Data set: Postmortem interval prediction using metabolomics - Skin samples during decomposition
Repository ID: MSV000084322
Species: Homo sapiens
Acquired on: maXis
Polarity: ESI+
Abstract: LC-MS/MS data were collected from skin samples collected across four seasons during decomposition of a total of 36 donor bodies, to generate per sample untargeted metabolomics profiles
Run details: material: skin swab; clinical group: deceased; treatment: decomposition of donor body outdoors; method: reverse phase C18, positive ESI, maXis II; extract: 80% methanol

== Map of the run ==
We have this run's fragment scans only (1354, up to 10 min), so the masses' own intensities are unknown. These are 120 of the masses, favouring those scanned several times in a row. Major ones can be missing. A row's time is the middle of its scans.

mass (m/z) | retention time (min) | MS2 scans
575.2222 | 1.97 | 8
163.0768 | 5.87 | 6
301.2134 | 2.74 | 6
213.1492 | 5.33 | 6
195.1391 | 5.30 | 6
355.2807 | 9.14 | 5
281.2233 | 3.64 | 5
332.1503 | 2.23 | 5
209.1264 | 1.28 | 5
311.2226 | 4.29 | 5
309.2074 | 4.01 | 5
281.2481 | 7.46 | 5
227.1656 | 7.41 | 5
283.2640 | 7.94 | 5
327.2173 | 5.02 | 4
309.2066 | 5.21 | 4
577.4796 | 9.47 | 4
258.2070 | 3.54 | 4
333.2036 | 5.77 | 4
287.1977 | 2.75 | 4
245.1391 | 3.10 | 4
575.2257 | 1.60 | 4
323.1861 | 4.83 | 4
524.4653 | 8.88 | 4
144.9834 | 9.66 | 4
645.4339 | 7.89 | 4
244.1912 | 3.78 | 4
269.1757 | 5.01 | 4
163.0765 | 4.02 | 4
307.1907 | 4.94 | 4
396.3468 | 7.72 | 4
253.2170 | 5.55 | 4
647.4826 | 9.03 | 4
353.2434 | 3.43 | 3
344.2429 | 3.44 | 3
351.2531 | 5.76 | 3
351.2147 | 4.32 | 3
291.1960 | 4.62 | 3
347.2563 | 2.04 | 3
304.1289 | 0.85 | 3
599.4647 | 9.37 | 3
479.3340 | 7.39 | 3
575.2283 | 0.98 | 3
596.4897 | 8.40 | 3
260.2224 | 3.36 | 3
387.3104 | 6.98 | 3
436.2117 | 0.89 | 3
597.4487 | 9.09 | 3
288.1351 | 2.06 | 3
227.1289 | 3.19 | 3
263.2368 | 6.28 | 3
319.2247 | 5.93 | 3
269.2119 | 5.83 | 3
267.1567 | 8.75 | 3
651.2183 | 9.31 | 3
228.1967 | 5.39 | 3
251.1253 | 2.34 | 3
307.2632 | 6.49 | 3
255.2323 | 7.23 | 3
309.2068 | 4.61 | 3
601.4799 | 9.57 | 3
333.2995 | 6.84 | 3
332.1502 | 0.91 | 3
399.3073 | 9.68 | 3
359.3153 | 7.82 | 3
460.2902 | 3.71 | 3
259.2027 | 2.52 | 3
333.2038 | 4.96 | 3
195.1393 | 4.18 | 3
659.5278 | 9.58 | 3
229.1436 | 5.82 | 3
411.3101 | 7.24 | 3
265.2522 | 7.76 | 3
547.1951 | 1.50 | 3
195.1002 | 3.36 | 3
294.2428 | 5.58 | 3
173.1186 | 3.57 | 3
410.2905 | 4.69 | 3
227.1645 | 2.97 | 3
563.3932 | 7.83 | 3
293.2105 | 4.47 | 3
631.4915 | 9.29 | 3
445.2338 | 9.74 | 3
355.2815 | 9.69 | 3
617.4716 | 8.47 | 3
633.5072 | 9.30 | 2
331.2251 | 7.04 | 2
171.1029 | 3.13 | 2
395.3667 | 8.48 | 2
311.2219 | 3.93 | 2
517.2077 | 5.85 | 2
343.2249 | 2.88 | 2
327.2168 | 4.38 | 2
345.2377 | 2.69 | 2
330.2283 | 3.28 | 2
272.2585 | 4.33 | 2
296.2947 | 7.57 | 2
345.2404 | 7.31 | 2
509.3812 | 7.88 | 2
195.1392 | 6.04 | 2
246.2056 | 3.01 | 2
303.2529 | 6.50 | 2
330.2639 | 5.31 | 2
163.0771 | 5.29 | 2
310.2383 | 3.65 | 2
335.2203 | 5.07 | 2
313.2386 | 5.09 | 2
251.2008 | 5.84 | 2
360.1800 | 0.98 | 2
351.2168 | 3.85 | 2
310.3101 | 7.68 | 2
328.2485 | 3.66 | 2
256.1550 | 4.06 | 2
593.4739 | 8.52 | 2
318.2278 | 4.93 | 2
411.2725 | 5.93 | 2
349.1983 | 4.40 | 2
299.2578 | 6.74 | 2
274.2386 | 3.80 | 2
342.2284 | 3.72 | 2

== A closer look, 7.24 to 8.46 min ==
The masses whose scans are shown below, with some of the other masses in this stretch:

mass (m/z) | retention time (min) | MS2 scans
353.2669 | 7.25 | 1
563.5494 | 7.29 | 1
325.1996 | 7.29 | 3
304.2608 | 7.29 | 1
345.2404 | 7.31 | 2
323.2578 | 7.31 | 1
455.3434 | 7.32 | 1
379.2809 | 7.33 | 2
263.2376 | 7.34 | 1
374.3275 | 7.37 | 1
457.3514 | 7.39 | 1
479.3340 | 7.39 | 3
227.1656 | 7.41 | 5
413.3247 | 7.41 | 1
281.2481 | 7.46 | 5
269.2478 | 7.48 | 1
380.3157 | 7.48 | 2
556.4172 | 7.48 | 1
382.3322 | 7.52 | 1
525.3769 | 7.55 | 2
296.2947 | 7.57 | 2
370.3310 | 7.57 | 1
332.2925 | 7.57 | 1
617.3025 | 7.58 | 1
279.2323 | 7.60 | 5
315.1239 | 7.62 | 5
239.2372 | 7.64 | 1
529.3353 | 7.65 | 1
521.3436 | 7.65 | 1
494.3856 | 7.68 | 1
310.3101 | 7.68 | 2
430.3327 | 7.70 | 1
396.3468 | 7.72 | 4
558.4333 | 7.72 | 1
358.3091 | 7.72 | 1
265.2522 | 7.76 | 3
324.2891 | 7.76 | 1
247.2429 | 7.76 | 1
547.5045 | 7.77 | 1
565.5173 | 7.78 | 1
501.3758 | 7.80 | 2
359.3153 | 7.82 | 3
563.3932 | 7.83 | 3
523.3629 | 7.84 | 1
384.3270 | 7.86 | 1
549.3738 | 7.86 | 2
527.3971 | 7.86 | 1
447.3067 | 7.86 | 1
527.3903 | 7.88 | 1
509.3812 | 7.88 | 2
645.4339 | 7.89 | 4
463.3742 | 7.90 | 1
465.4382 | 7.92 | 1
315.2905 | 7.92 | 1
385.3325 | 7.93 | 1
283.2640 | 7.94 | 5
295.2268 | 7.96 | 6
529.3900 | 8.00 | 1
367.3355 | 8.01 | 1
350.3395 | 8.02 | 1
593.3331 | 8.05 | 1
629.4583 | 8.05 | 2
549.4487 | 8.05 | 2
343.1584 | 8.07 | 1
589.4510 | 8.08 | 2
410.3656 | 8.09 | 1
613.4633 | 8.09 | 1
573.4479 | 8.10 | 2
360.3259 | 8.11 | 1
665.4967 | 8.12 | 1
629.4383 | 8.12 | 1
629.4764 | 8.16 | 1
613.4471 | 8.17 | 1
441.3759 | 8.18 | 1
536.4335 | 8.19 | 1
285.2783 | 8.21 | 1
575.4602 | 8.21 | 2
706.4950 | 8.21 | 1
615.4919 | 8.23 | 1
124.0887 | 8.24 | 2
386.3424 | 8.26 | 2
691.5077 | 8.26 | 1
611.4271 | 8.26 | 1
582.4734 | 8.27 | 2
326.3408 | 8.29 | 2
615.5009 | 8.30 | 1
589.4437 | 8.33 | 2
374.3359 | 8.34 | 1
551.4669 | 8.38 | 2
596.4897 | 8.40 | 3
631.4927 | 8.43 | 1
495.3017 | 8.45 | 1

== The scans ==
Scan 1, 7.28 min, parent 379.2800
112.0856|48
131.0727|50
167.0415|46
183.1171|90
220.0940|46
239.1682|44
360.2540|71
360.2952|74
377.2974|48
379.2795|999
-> Ion formula C21H40NaO4+; adduct and structure open. This ion alone may not settle the call.

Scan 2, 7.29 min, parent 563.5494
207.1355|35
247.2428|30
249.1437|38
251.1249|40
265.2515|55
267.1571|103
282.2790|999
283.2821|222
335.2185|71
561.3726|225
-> Probably FA 18:1 amide, C18H35NO, as [2M+H]+. This ion alone may not settle the call.

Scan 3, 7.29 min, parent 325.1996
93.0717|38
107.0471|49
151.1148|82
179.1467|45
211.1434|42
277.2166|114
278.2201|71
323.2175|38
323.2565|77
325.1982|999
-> Ion formula probably C16H30NaO5+. This ion alone may not settle the call.

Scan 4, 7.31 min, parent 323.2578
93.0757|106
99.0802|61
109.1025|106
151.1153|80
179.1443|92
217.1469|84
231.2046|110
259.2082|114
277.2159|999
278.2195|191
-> Precursor loses C2H6O to 277.2159. Assigned product ions: 277.2159 C18H29O2+, 259.2082 C18H27O+. Ion C20H35O3+, likely [M+H]+ of C20H34O3; structure open. Likely class: Fatty Acyls.

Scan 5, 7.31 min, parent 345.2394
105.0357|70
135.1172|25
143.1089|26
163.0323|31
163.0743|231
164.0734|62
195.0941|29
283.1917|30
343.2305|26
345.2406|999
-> Appears at about the same time as scan 4, and together they fit one molecule, C20H34O3, as [M+H]+ there and [M+Na]+ here. So this ion is probably C20H34NaO3+.

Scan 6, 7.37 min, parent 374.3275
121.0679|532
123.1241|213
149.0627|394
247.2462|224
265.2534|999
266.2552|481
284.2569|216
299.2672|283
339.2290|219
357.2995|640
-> Precursor loses NH3 to 357.2995. Ion formula probably C21H44NO4+. This scan alone may not settle the call. Much of the strong signal is not assigned to this ion.

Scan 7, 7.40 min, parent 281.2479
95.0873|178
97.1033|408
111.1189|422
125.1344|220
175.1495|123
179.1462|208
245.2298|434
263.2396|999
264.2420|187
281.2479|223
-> Precursor loses H2O to 263.2396, 2 H2O to 245.2298. Ion formula C18H33O2+; adduct and structure open. This scan alone may not settle the call.

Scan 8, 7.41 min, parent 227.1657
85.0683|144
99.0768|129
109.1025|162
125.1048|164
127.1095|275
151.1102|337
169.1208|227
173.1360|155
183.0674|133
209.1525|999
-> Precursor loses 3 H2O to 173.1360. Small ions: 109.1025 C8H13+. Ranked ion formulas (unconfirmed): C13H23O3+ 0.68.

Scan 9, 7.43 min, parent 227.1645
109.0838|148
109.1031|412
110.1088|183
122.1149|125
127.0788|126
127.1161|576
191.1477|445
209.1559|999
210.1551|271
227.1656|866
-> Precursor loses H2O to 209.1559. Ion C13H23O3+, likely [M+H]+ of C13H22O3; structure open.

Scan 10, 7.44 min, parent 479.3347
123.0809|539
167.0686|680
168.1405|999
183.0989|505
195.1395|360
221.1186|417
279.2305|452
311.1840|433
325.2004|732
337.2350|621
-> Ion C26H48NaO6+, likely [M+Na]+ of C26H48O6; structure open. This scan alone may not settle the call.

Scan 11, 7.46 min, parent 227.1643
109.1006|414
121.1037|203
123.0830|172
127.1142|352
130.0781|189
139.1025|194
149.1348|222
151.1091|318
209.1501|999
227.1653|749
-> Ion formula probably C13H23O3+. This scan alone may not settle the call. Much of the strong signal is not assigned to this ion.

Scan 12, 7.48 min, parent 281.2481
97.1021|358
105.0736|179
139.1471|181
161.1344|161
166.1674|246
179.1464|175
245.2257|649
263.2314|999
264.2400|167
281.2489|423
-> Precursor loses 2 H2O to 245.2257. Peaks explained: 245.2257 C18H29+, 139.1471 C10H19+, 97.1021 C7H13+. Ion formula probably C18H33O2+. Much of the strong signal is not assigned to this ion.

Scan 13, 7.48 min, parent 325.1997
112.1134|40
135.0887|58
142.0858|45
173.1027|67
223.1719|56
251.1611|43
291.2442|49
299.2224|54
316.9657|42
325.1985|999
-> Ion formula probably C16H30NaO5+. This ion alone may not settle the call.

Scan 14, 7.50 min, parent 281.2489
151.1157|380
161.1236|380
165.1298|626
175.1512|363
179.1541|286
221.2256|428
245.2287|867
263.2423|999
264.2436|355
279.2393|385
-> Precursor loses 2 H2O to 245.2287. Ion formula probably C18H33O2+. Much of the strong signal is not assigned to this ion.

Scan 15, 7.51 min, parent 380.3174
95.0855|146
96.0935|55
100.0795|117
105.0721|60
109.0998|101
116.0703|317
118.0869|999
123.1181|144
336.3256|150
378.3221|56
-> Tentatively the lipid FA 18:2 amide of valine (C23H41NO3, [M+H]+).

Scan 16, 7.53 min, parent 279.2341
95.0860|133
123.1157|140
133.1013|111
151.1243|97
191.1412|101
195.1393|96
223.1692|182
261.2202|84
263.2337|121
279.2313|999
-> Ion formula C18H31O2+; adduct and structure open. This scan alone may not settle the call.

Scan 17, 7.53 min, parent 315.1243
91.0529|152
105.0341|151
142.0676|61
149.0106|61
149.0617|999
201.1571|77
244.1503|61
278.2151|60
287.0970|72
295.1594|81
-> Ion formula C18H19O5+; adduct and structure open. This scan alone may not settle the call. Much of the strong signal is not assigned to this ion.

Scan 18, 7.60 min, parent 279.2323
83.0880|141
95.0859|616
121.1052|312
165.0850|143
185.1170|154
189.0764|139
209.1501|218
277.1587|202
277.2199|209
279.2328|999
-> Ion formula probably C18H31O2+. Much of the strong signal is not assigned to this ion.

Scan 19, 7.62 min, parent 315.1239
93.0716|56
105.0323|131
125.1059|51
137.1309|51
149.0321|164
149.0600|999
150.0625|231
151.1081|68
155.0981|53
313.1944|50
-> Likely Diethylene glycol dibenzoate, O=C(OCCOCCOC(=O)c1ccccc1)c1ccccc1 (C18H18O5, [M+H]+). This scan alone may not settle the call.
Structure candidates for C18H18O5 [M+H]+, most likely first: 0.87 Diethylene glycol dibenzoate, O=C(OCCOCCOC(=O)c1ccccc1)c1ccccc1 | 0.13 none of these

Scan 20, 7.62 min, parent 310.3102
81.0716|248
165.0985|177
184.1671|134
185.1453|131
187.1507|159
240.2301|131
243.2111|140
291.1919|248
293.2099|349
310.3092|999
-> Ion formula probably C20H40NO+. This scan alone may not settle the call. Much of the strong signal is not assigned to this ion.

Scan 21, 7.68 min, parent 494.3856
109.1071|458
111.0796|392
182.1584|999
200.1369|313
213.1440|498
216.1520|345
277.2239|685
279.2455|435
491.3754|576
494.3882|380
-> No confident match or formula.

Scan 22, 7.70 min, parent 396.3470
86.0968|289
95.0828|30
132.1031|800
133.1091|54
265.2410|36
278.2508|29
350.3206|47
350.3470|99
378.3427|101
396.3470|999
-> Assigned ions: 132.1031 C6H14NO2+, 86.0968 C5H12N+. Ion C24H46NO3+, likely [M+H]+ of C24H45NO3; structure open. Likely class: Carboxylic acids and derivatives.

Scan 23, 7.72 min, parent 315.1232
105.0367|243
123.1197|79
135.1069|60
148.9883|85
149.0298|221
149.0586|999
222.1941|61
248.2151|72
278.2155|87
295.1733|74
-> Likely Diethylene glycol dibenzoate, O=C(OCCOCCOC(=O)c1ccccc1)c1ccccc1 (C18H18O5, [M+H]+).
Structure candidates for C18H18O5 [M+H]+, most likely first: 0.81 Diethylene glycol dibenzoate, O=C(OCCOCCOC(=O)c1ccccc1)c1ccccc1 | 0.19 none of these

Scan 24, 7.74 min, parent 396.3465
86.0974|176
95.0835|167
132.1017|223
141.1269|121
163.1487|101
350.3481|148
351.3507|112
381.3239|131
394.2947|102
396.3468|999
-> Fragments: 163.1487 C12H19+, 141.1269 C9H17O+, 132.1017 C6H14NO2+, 86.0974 C5H12N+. Ion formula probably C24H46NO3+.

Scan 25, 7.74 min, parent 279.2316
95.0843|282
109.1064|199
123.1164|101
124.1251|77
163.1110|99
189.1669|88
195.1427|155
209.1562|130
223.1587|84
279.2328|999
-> Ion formula probably C18H31O2+.

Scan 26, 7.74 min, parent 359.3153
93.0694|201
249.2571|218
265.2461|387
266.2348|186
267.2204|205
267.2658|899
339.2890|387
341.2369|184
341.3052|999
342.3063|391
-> Precursor loses H2O to 341.3052. Peaks explained: 341.3052 C21H41O3+, 267.2658 C18H35O+. Ion formula C21H43O4+; adduct and structure open.

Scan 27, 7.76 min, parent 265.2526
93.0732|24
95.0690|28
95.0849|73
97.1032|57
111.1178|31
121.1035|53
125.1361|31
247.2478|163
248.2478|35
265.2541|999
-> Fragment formulas: 111.1178 C8H15+, 95.0849 C7H11+. Ion formula C18H33O+; adduct and structure open.

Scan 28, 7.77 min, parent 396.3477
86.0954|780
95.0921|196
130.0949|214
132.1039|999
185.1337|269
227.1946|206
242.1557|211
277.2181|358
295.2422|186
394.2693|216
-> Small ions: 86.0954 C5H12N+. Commonly read as 86.0954 (leucine or isoleucine immonium), though other structures fit.

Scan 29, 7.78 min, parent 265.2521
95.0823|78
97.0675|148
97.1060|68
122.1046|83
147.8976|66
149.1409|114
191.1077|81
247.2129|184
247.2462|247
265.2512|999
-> Ion formula probably C18H33O+.

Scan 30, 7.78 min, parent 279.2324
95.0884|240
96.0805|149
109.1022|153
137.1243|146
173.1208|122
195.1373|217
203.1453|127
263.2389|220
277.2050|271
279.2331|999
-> Ion formula probably C18H31O2+.

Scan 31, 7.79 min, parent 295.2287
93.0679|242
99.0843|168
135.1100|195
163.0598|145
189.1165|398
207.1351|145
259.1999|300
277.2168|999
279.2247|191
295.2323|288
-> Precursor loses H2O to 277.2168. Ion formula C18H31O3+; adduct and structure open. This scan alone may not settle the call. Much of the strong signal is not assigned to this ion.

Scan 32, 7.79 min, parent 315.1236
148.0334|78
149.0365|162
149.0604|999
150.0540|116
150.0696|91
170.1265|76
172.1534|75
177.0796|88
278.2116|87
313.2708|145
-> Likely Diethylene glycol dibenzoate, O=C(OCCOCCOC(=O)c1ccccc1)c1ccccc1 (C18H18O5, [M+H]+). This scan alone may not settle the call.
Structure candidates for C18H18O5 [M+H]+, most likely first: 0.76 Diethylene glycol dibenzoate, O=C(OCCOCCOC(=O)c1ccccc1)c1ccccc1 | 0.24 none of these

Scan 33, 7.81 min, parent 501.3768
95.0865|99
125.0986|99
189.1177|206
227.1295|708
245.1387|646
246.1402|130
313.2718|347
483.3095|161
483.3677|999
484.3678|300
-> Precursor loses H2O to 483.3677. Ion formula probably C28H53O7+.

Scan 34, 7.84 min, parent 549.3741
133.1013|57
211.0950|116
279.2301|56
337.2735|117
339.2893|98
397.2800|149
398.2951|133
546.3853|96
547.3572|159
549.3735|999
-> Ion formula C30H54NaO7+; adduct and structure open. This ion alone may not settle the call.

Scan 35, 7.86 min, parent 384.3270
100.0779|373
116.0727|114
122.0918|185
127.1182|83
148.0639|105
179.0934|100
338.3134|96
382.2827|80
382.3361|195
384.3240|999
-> Ion formula probably C26H42NO+. This scan alone may not settle the call.

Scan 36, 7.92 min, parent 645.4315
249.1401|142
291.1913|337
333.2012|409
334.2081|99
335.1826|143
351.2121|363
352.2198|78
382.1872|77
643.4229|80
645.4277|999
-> Ion formula probably C36H62NaO8+.

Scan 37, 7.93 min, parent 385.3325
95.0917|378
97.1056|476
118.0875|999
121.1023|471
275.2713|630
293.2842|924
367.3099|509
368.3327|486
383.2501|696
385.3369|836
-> Small ions: 121.1023 C9H13+, 118.0875 C5H12NO2+.

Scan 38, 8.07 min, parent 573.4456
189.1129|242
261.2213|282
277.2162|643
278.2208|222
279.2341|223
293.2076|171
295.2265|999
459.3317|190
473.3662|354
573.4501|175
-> Ion formula probably C36H61O5+. This scan alone may not settle the call.

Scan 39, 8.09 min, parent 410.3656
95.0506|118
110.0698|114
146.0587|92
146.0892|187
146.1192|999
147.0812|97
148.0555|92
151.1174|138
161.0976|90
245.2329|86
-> Small ions: 146.1192 C7H16NO2+, 95.0506 C6H7O+. Ranked ion formulas (unconfirmed): C25H48NO3+ 0.18.

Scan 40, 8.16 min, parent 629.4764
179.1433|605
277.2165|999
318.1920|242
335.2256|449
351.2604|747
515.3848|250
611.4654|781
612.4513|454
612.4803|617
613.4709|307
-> Precursor loses NH3 to 612.4513, H2O to 611.4654.

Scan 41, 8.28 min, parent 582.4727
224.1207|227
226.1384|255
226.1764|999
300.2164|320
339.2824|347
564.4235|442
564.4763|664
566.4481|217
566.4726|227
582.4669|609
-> Ion formula probably C34H64NO6+. This scan alone may not settle the call. Much of the strong signal is not assigned to this ion.

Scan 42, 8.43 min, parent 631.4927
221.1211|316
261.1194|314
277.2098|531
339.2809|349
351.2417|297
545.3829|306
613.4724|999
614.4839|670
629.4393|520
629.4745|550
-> Unassigned.

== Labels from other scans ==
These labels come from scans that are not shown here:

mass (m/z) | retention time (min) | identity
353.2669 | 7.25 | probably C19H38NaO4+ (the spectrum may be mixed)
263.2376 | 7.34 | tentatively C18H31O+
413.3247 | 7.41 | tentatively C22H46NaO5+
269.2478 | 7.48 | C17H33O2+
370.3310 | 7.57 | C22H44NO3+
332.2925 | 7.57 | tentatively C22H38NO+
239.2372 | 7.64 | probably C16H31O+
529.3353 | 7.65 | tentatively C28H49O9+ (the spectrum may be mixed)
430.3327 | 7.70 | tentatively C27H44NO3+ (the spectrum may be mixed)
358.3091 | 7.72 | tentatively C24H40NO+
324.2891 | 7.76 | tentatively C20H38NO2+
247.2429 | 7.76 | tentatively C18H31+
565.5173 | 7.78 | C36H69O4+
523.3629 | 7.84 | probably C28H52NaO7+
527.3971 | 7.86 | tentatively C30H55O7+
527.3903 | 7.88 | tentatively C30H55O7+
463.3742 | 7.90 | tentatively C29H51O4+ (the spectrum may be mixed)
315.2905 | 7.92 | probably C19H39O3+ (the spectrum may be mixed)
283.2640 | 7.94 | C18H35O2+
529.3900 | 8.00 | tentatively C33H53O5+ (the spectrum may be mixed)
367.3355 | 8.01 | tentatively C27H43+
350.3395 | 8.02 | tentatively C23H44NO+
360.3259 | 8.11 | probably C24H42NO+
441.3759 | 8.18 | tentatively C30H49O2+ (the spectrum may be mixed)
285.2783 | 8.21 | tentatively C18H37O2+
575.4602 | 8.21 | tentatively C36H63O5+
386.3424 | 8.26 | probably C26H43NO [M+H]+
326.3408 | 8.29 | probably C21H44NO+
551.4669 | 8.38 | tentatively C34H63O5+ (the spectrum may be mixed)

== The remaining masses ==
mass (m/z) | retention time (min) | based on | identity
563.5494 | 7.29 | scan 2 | likely FA 18:1 amide, C18H35NO [2M+H]+, usually a lab contaminant
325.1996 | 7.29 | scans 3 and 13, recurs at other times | tentatively C16H30NaO5+ (perhaps background, or a peak's tail)
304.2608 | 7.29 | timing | probably [M+Na]+ of the molecule that gives 563.5494 (likely FA 18:1 amide), usually a lab contaminant
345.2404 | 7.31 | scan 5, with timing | probably [M+Na]+ of the molecule that gives 323.2578 (C20H34O3)
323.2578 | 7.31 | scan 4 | probably C20H34O3 [M+H]+
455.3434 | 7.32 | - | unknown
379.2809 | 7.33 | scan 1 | probably C21H40NaO4+
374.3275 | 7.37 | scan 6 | tentatively C21H44NO4+ (the spectrum may be mixed)
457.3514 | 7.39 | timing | probably [M+H]+ of the molecule that gives 479.3340 (C26H48O6)
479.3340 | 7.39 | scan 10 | probably C26H48O6 [M+Na]+
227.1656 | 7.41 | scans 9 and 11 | probably C13H22O3 [M+H]+
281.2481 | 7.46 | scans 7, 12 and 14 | probably C18H33O2+
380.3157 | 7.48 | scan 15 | tentatively FA 18:2 amide of valine, C23H41NO3 [M+H]+
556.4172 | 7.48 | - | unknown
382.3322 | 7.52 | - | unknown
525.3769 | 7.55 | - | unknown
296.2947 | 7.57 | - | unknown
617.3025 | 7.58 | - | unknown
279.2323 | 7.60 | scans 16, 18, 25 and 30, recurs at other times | probably C18H31O2+ (perhaps background, or a peak's tail)
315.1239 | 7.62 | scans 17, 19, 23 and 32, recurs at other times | likely Diethylene glycol dibenzoate, C18H18O5 [M+H]+, usually a lab contaminant (perhaps background, or a peak's tail)
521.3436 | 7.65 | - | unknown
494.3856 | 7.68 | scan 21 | unknown
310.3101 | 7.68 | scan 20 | tentatively C20H40NO+ (the spectrum may be mixed)
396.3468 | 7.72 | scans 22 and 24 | probably C24H45NO3 [M+H]+
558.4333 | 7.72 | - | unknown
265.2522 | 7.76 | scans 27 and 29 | probably C18H33O+
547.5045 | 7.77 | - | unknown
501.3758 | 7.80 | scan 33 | tentatively C28H53O7+
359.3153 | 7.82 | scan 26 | probably C21H43O4+
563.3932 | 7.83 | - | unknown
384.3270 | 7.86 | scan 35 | tentatively C26H42NO+
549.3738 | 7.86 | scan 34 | probably C30H54NaO7+
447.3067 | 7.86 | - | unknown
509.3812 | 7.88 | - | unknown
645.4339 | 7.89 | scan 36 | tentatively C36H62NaO8+
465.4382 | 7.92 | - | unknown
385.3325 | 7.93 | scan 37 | unknown
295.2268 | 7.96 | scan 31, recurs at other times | probably C18H31O3+ (the spectrum may be mixed) (perhaps background, or a peak's tail)
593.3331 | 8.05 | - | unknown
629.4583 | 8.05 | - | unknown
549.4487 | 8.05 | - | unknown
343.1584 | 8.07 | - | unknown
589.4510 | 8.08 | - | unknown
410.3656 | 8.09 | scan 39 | unknown
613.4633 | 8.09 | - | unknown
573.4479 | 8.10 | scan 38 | tentatively C36H61O5+
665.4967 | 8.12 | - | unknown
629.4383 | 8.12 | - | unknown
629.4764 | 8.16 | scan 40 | unknown
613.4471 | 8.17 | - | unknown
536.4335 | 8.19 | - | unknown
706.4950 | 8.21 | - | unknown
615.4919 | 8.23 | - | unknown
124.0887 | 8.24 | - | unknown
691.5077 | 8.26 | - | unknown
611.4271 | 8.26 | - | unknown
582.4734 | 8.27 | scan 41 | tentatively C34H64NO6+ (the spectrum may be mixed)
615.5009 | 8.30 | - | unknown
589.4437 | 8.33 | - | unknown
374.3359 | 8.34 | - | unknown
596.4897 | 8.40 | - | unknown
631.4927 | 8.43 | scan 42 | unknown
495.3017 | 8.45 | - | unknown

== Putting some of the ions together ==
- At 7.29 min, 2 masses probably come from one molecule, likely FA 18:1 amide (C18H35NO), usually a lab contaminant: 563.5494 [2M+H]+ and 304.2608 [M+Na]+.
- At 7.31 min, 2 masses probably come from one molecule, C20H34O3: 323.2578 [M+H]+ and 345.2404 [M+Na]+.
- At 7.39 min, 2 masses probably come from one molecule, C26H48O6: 479.3340 [M+Na]+ and 457.3514 [M+H]+.